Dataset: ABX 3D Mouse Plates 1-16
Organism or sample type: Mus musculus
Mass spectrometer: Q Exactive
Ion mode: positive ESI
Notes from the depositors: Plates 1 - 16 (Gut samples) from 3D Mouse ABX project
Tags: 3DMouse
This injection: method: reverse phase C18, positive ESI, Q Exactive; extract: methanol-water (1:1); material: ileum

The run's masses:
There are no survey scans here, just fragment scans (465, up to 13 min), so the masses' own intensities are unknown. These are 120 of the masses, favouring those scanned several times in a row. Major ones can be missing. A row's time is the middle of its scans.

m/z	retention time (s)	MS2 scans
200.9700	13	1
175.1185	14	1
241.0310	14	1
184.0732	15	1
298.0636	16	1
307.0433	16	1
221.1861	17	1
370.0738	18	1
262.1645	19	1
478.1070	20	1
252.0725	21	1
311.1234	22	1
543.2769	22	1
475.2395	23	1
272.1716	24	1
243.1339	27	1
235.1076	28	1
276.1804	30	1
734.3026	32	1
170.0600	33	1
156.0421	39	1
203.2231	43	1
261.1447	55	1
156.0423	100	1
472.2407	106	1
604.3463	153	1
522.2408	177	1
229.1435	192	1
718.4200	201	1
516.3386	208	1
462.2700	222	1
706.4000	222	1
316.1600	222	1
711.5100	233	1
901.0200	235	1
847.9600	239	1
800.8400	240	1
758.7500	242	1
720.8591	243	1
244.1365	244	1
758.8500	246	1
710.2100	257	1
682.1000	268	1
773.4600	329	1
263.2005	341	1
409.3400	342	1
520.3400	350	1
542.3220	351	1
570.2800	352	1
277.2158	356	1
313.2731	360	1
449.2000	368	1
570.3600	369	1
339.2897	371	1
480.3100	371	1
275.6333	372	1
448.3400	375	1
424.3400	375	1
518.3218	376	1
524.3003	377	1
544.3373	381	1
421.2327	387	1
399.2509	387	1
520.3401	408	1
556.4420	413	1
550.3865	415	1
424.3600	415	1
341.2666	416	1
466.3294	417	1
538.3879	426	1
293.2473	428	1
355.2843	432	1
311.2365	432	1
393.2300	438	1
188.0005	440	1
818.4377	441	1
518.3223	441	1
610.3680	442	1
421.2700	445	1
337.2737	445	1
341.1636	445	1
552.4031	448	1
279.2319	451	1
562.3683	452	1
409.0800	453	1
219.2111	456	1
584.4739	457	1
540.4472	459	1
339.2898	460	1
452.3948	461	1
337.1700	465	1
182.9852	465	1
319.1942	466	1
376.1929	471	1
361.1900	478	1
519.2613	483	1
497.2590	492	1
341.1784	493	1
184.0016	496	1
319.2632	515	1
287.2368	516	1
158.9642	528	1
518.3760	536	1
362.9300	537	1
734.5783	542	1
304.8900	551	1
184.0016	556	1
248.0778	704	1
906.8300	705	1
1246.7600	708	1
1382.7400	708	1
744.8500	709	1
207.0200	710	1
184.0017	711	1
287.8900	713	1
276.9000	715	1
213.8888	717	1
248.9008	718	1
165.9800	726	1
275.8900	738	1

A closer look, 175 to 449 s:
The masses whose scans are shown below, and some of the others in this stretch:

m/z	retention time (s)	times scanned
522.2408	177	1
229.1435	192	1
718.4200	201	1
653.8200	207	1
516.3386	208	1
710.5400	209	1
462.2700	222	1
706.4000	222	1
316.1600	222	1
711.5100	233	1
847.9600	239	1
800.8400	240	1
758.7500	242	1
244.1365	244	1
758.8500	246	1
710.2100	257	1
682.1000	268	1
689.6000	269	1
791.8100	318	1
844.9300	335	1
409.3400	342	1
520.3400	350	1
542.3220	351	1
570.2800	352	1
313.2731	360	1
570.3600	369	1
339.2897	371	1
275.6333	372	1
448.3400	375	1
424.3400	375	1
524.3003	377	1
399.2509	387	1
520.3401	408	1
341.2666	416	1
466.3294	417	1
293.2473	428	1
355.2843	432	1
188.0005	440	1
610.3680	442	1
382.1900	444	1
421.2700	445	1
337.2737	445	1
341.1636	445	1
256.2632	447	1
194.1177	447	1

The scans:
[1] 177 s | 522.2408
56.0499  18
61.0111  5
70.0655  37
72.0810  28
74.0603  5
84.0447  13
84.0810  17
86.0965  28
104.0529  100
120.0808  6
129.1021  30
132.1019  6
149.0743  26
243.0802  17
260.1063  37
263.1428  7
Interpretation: Low-mass fragments fit 132.1019 C6H14NO2+, 129.1021 C6H13N2O+, 120.0808 C8H10N+, 86.0965 C5H12N+, 84.0810 C5H10N+, 84.0447 C4H6NO+, 72.0810 C4H10N+, 70.0655 C4H8N+, 56.0499 C3H6N+.

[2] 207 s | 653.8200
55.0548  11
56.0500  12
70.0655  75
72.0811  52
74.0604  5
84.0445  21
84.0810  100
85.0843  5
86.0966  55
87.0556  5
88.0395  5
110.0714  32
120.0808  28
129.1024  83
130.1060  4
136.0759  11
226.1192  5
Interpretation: Low-mass fragments fit 136.0759 C8H10NO+, 129.1024 C6H13N2O+, 120.0808 C8H10N+, 110.0714 C5H8N3+, 87.0556 C3H7N2O+, 86.0966 C5H12N+, 84.0810 C5H10N+, 84.0445 C4H6NO+, 72.0811 C4H10N+, 70.0655 C4H8N+, 56.0500 C3H6N+, 55.0548 C4H7+.

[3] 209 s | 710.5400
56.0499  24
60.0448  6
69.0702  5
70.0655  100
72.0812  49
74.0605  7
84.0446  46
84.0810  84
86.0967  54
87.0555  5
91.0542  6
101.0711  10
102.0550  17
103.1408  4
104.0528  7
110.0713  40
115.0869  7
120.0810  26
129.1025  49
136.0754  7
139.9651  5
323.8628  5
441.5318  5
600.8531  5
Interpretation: Low-mass fragments fit 129.1025 C6H13N2O+, 120.0810 C8H10N+, 115.0869 C5H11N2O+, 110.0713 C5H8N3+, 102.0550 C4H8NO2+, 101.0711 C4H9N2O+, 91.0542 C7H7+, 87.0555 C3H7N2O+, 86.0967 C5H12N+, 84.0810 C5H10N+, 84.0446 C4H6NO+, 74.0605 C3H8NO+, 72.0812 C4H10N+, 70.0655 C4H8N+, 60.0448 C2H6NO+, 56.0499 C3H6N+.

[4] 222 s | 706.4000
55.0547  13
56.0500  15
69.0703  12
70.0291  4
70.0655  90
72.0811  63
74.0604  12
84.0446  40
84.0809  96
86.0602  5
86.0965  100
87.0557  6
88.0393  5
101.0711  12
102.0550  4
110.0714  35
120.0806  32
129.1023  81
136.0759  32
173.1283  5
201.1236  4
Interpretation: Low-mass fragments fit 136.0759 C8H10NO+, 129.1023 C6H13N2O+, 120.0806 C8H10N+, 110.0714 C5H8N3+, 101.0711 C4H9N2O+, 87.0557 C3H7N2O+, 86.0965 C5H12N+, 84.0809 C5H10N+, 84.0446 C4H6NO+, 74.0604 C3H8NO+, 72.0811 C4H10N+, 70.0655 C4H8N+, 69.0703 C5H9+, 56.0500 C3H6N+, 55.0547 C4H7+.

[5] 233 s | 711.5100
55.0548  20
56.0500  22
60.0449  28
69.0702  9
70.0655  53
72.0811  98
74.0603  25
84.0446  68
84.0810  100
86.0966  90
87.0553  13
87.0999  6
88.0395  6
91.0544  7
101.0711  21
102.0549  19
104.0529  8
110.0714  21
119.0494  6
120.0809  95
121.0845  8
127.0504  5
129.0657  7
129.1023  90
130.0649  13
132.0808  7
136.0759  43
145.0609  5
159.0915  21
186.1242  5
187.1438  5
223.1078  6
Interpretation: Low-mass fragments fit 159.0915 C10H11N2+, 145.0609 C5H9N2O3+, 136.0759 C8H10NO+, 132.0808 C9H10N+, 130.0649 C9H8N+, 129.1023 C6H13N2O+, 129.0657 C5H9N2O2+, 120.0809 C8H10N+, 110.0714 C5H8N3+, 102.0549 C4H8NO2+, 101.0711 C4H9N2O+, 91.0544 C7H7+, 88.0395 C3H6NO2+, 87.0553 C3H7N2O+, 86.0966 C5H12N+, 84.0810 C5H10N+, 84.0446 C4H6NO+, 74.0603 C3H8NO+, 72.0811 C4H10N+, 70.0655 C4H8N+, 69.0702 C5H9+, 60.0449 C2H6NO+, 56.0500 C3H6N+, 55.0548 C4H7+.

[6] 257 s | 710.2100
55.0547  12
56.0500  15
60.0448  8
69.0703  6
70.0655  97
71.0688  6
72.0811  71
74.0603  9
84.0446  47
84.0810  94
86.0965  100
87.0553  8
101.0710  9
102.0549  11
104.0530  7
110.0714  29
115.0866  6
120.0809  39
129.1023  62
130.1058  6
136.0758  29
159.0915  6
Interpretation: Formula candidates: C23H40N3O22+, score 0.20. Low-mass fragments fit 159.0915 C10H11N2+, 136.0758 C8H10NO+, 129.1023 C6H13N2O+, 120.0809 C8H10N+, 115.0866 C5H11N2O+, 110.0714 C5H8N3+, 102.0549 C4H8NO2+, 101.0710 C4H9N2O+, 87.0553 C3H7N2O+, 86.0965 C5H12N+, 84.0810 C5H10N+, 84.0446 C4H6NO+, 74.0603 C3H8NO+, 72.0811 C4H10N+, 70.0655 C4H8N+, 69.0703 C5H9+, 60.0448 C2H6NO+, 56.0500 C3H6N+, 55.0547 C4H7+.

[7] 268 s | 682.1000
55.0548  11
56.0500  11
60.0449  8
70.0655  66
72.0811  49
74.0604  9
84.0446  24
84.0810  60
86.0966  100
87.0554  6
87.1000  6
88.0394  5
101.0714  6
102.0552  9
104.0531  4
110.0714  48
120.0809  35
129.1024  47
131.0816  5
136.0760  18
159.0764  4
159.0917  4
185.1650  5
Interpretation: Low-mass fragments fit 136.0760 C8H10NO+, 129.1024 C6H13N2O+, 120.0809 C8H10N+, 110.0714 C5H8N3+, 102.0552 C4H8NO2+, 101.0714 C4H9N2O+, 88.0394 C3H6NO2+, 87.0554 C3H7N2O+, 86.0966 C5H12N+, 84.0810 C5H10N+, 84.0446 C4H6NO+, 74.0604 C3H8NO+, 72.0811 C4H10N+, 70.0655 C4H8N+, 60.0449 C2H6NO+, 56.0500 C3H6N+, 55.0548 C4H7+.

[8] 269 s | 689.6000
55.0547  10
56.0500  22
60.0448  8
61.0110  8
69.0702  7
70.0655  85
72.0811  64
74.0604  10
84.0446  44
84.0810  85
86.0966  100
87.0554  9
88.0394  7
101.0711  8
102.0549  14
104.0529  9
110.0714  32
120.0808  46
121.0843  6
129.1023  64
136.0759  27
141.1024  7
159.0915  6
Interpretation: Formula candidates: C46H77N2O2+, score 0.09. Low-mass fragments fit 159.0915 C10H11N2+, 141.1024 C7H13N2O+, 136.0759 C8H10NO+, 129.1023 C6H13N2O+, 120.0808 C8H10N+, 110.0714 C5H8N3+, 102.0549 C4H8NO2+, 101.0711 C4H9N2O+, 88.0394 C3H6NO2+, 87.0554 C3H7N2O+, 86.0966 C5H12N+, 84.0810 C5H10N+, 84.0446 C4H6NO+, 74.0604 C3H8NO+, 72.0811 C4H10N+, 70.0655 C4H8N+, 69.0702 C5H9+, 60.0448 C2H6NO+, 56.0500 C3H6N+, 55.0547 C4H7+.

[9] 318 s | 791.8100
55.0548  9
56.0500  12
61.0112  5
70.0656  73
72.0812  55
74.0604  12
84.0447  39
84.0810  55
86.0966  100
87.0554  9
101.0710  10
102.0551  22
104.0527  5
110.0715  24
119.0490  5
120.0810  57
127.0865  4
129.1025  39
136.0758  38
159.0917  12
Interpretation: Low-mass fragments fit 159.0917 C10H11N2+, 136.0758 C8H10NO+, 129.1025 C6H13N2O+, 120.0810 C8H10N+, 110.0715 C5H8N3+, 102.0551 C4H8NO2+, 101.0710 C4H9N2O+, 87.0554 C3H7N2O+, 86.0966 C5H12N+, 84.0810 C5H10N+, 84.0447 C4H6NO+, 74.0604 C3H8NO+, 72.0812 C4H10N+, 70.0656 C4H8N+, 56.0500 C3H6N+, 55.0548 C4H7+.

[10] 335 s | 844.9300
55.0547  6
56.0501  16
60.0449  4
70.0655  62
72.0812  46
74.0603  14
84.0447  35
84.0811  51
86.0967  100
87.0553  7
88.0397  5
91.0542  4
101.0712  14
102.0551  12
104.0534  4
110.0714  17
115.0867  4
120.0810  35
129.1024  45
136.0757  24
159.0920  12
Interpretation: Low-mass fragments fit 159.0920 C10H11N2+, 136.0757 C8H10NO+, 129.1024 C6H13N2O+, 120.0810 C8H10N+, 110.0714 C5H8N3+, 102.0551 C4H8NO2+, 101.0712 C4H9N2O+, 88.0397 C3H6NO2+, 87.0553 C3H7N2O+, 86.0967 C5H12N+, 84.0811 C5H10N+, 84.0447 C4H6NO+, 74.0603 C3H8NO+, 72.0812 C4H10N+, 70.0655 C4H8N+, 56.0501 C3H6N+, 55.0547 C4H7+.

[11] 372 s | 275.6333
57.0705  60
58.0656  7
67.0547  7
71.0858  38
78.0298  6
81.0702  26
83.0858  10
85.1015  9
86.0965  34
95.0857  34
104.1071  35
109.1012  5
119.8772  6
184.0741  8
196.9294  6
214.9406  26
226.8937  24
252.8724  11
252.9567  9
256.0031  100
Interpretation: Low-mass fragments fit 71.0858 C5H11+, 67.0547 C5H7+, 58.0656 C3H8N+, 57.0705 C4H9+.

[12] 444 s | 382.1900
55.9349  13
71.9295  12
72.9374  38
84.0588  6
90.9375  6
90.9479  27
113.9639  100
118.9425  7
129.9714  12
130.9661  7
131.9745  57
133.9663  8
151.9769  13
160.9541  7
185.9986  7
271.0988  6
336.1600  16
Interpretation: Probably not a sample metabolite as such: iron adduct ion, FeC18H34N2O3+.

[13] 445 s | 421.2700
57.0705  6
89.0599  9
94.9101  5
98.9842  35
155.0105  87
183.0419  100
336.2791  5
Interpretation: Tentative composition C21H42O6P+.
Fragment ions: 183.0419 C5H12O5P+; 155.0105 C3H8O5P+; 98.9842 H4O4P+; 57.0705 C4H9+

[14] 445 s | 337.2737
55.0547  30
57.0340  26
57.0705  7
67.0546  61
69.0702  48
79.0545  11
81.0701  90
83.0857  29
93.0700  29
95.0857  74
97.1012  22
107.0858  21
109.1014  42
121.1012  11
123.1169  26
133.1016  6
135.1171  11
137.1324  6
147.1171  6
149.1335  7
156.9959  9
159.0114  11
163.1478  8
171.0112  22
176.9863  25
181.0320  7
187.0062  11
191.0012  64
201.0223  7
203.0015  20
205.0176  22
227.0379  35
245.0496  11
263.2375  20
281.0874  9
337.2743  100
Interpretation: Tentatively the lipid MG 18:2 (C21H38O4, [M+H-H2O]+).
Fragment ions: 337.2743 C21H37O3+ precursor; 263.2375 C18H31O+ loss of C3H6O2; 163.1478 C12H19+ loss of C9H18O3; 149.1335 C11H17+ loss of C10H20O3; 147.1171 C11H15+ loss of C10H22O3; 137.1324 C10H17+; 135.1171 C10H15+; 133.1016 C10H13+; 123.1169 C9H15+; 121.1012 C9H13+; 109.1014 C8H13+; 107.0858 C8H11+; 97.1012 C7H13+; 95.0857 C7H11+; 93.0700 C7H9+; 83.0857 C6H11+; 81.0701 C6H9+; 79.0545 C6H7+; 69.0702 C5H9+; 67.0546 C5H7+; 57.0705 C4H9+; 57.0340 C3H5O+; 55.0547 C4H7+

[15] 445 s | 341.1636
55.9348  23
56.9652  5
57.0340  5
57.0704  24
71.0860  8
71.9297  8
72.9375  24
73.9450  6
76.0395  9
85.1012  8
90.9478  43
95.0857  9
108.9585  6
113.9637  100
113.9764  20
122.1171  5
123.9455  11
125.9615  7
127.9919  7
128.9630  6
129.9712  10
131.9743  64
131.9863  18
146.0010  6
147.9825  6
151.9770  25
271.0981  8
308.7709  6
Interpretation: Probably not a sample metabolite as such: iron adduct ion, FeC16H31NO3+.

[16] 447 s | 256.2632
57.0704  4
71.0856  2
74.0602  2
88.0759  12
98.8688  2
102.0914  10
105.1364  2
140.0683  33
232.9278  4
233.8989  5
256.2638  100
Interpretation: Ion C16H34NO+, likely [M+H]+ of C16H33NO; structure open.

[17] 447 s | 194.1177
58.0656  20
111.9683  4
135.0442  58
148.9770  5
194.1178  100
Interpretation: [M]+ of C11H16NO2; best candidate, uncertain: (4-carboxyphenyl)methyl-trimethylazanium, C[N+](C)(C)Cc1ccc(C(=O)O)cc1.
Fragment ions: 194.1178 C11H16NO2+ precursor; 135.0442 C8H7O2+ loss of C3H9N; 58.0656 C3H8N+ loss of C8H8O2
Chance of each structure for C11H16NO2 [M]+: (4-carboxyphenyl)methyl-trimethylazanium, C[N+](C)(C)Cc1ccc(C(=O)O)cc1, p=57%; (3-carboxyphenyl)methyl-trimethylazanium, C[N+](C)(C)Cc1cccc(C(=O)O)c1, p=6%; none of these, p=37%

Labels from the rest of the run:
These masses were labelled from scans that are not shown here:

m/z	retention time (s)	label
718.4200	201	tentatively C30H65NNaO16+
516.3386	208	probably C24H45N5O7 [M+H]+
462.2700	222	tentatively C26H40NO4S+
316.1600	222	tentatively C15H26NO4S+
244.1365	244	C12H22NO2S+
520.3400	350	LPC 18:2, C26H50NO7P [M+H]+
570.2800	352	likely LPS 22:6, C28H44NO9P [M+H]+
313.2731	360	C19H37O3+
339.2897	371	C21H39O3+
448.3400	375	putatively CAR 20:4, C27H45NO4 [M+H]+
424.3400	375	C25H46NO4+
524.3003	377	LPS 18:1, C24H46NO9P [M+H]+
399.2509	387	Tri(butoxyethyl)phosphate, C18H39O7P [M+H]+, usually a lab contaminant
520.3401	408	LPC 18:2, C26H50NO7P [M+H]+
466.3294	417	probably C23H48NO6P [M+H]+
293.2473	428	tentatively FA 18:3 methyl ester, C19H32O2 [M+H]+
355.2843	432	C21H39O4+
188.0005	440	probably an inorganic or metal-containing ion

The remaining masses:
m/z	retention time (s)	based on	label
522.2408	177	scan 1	no label
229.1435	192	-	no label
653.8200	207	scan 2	no label
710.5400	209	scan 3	no label
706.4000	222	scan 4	no label
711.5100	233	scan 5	no label
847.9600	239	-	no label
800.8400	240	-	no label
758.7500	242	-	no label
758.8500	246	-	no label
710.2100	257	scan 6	no label
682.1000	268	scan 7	no label
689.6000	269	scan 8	no label
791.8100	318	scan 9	no label
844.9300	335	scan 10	no label
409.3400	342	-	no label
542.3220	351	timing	probably [M+Na]+ of the molecule that gives 520.3400 (LPC 18:2)
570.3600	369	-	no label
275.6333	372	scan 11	no label
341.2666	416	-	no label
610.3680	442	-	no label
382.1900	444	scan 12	probably an iron adduct ion
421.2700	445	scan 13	tentatively C21H42O6P+
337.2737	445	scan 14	tentatively MG 18:2, C21H38O4 [M+H-H2O]+
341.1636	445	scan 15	probably an iron adduct ion
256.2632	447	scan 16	probably C16H33NO [M+H]+
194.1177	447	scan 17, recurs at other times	tentatively (4-carboxyphenyl)methyl-trimethylazanium, C11H16NO2 [M]+, usually a lab contaminant (perhaps background, or a peak's tail)

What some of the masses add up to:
- At 350 s, 2 masses probably come from one molecule, LPC 18:2 (C26H50NO7P): 520.3400 [M+H]+ and 542.3220 [M+Na]+.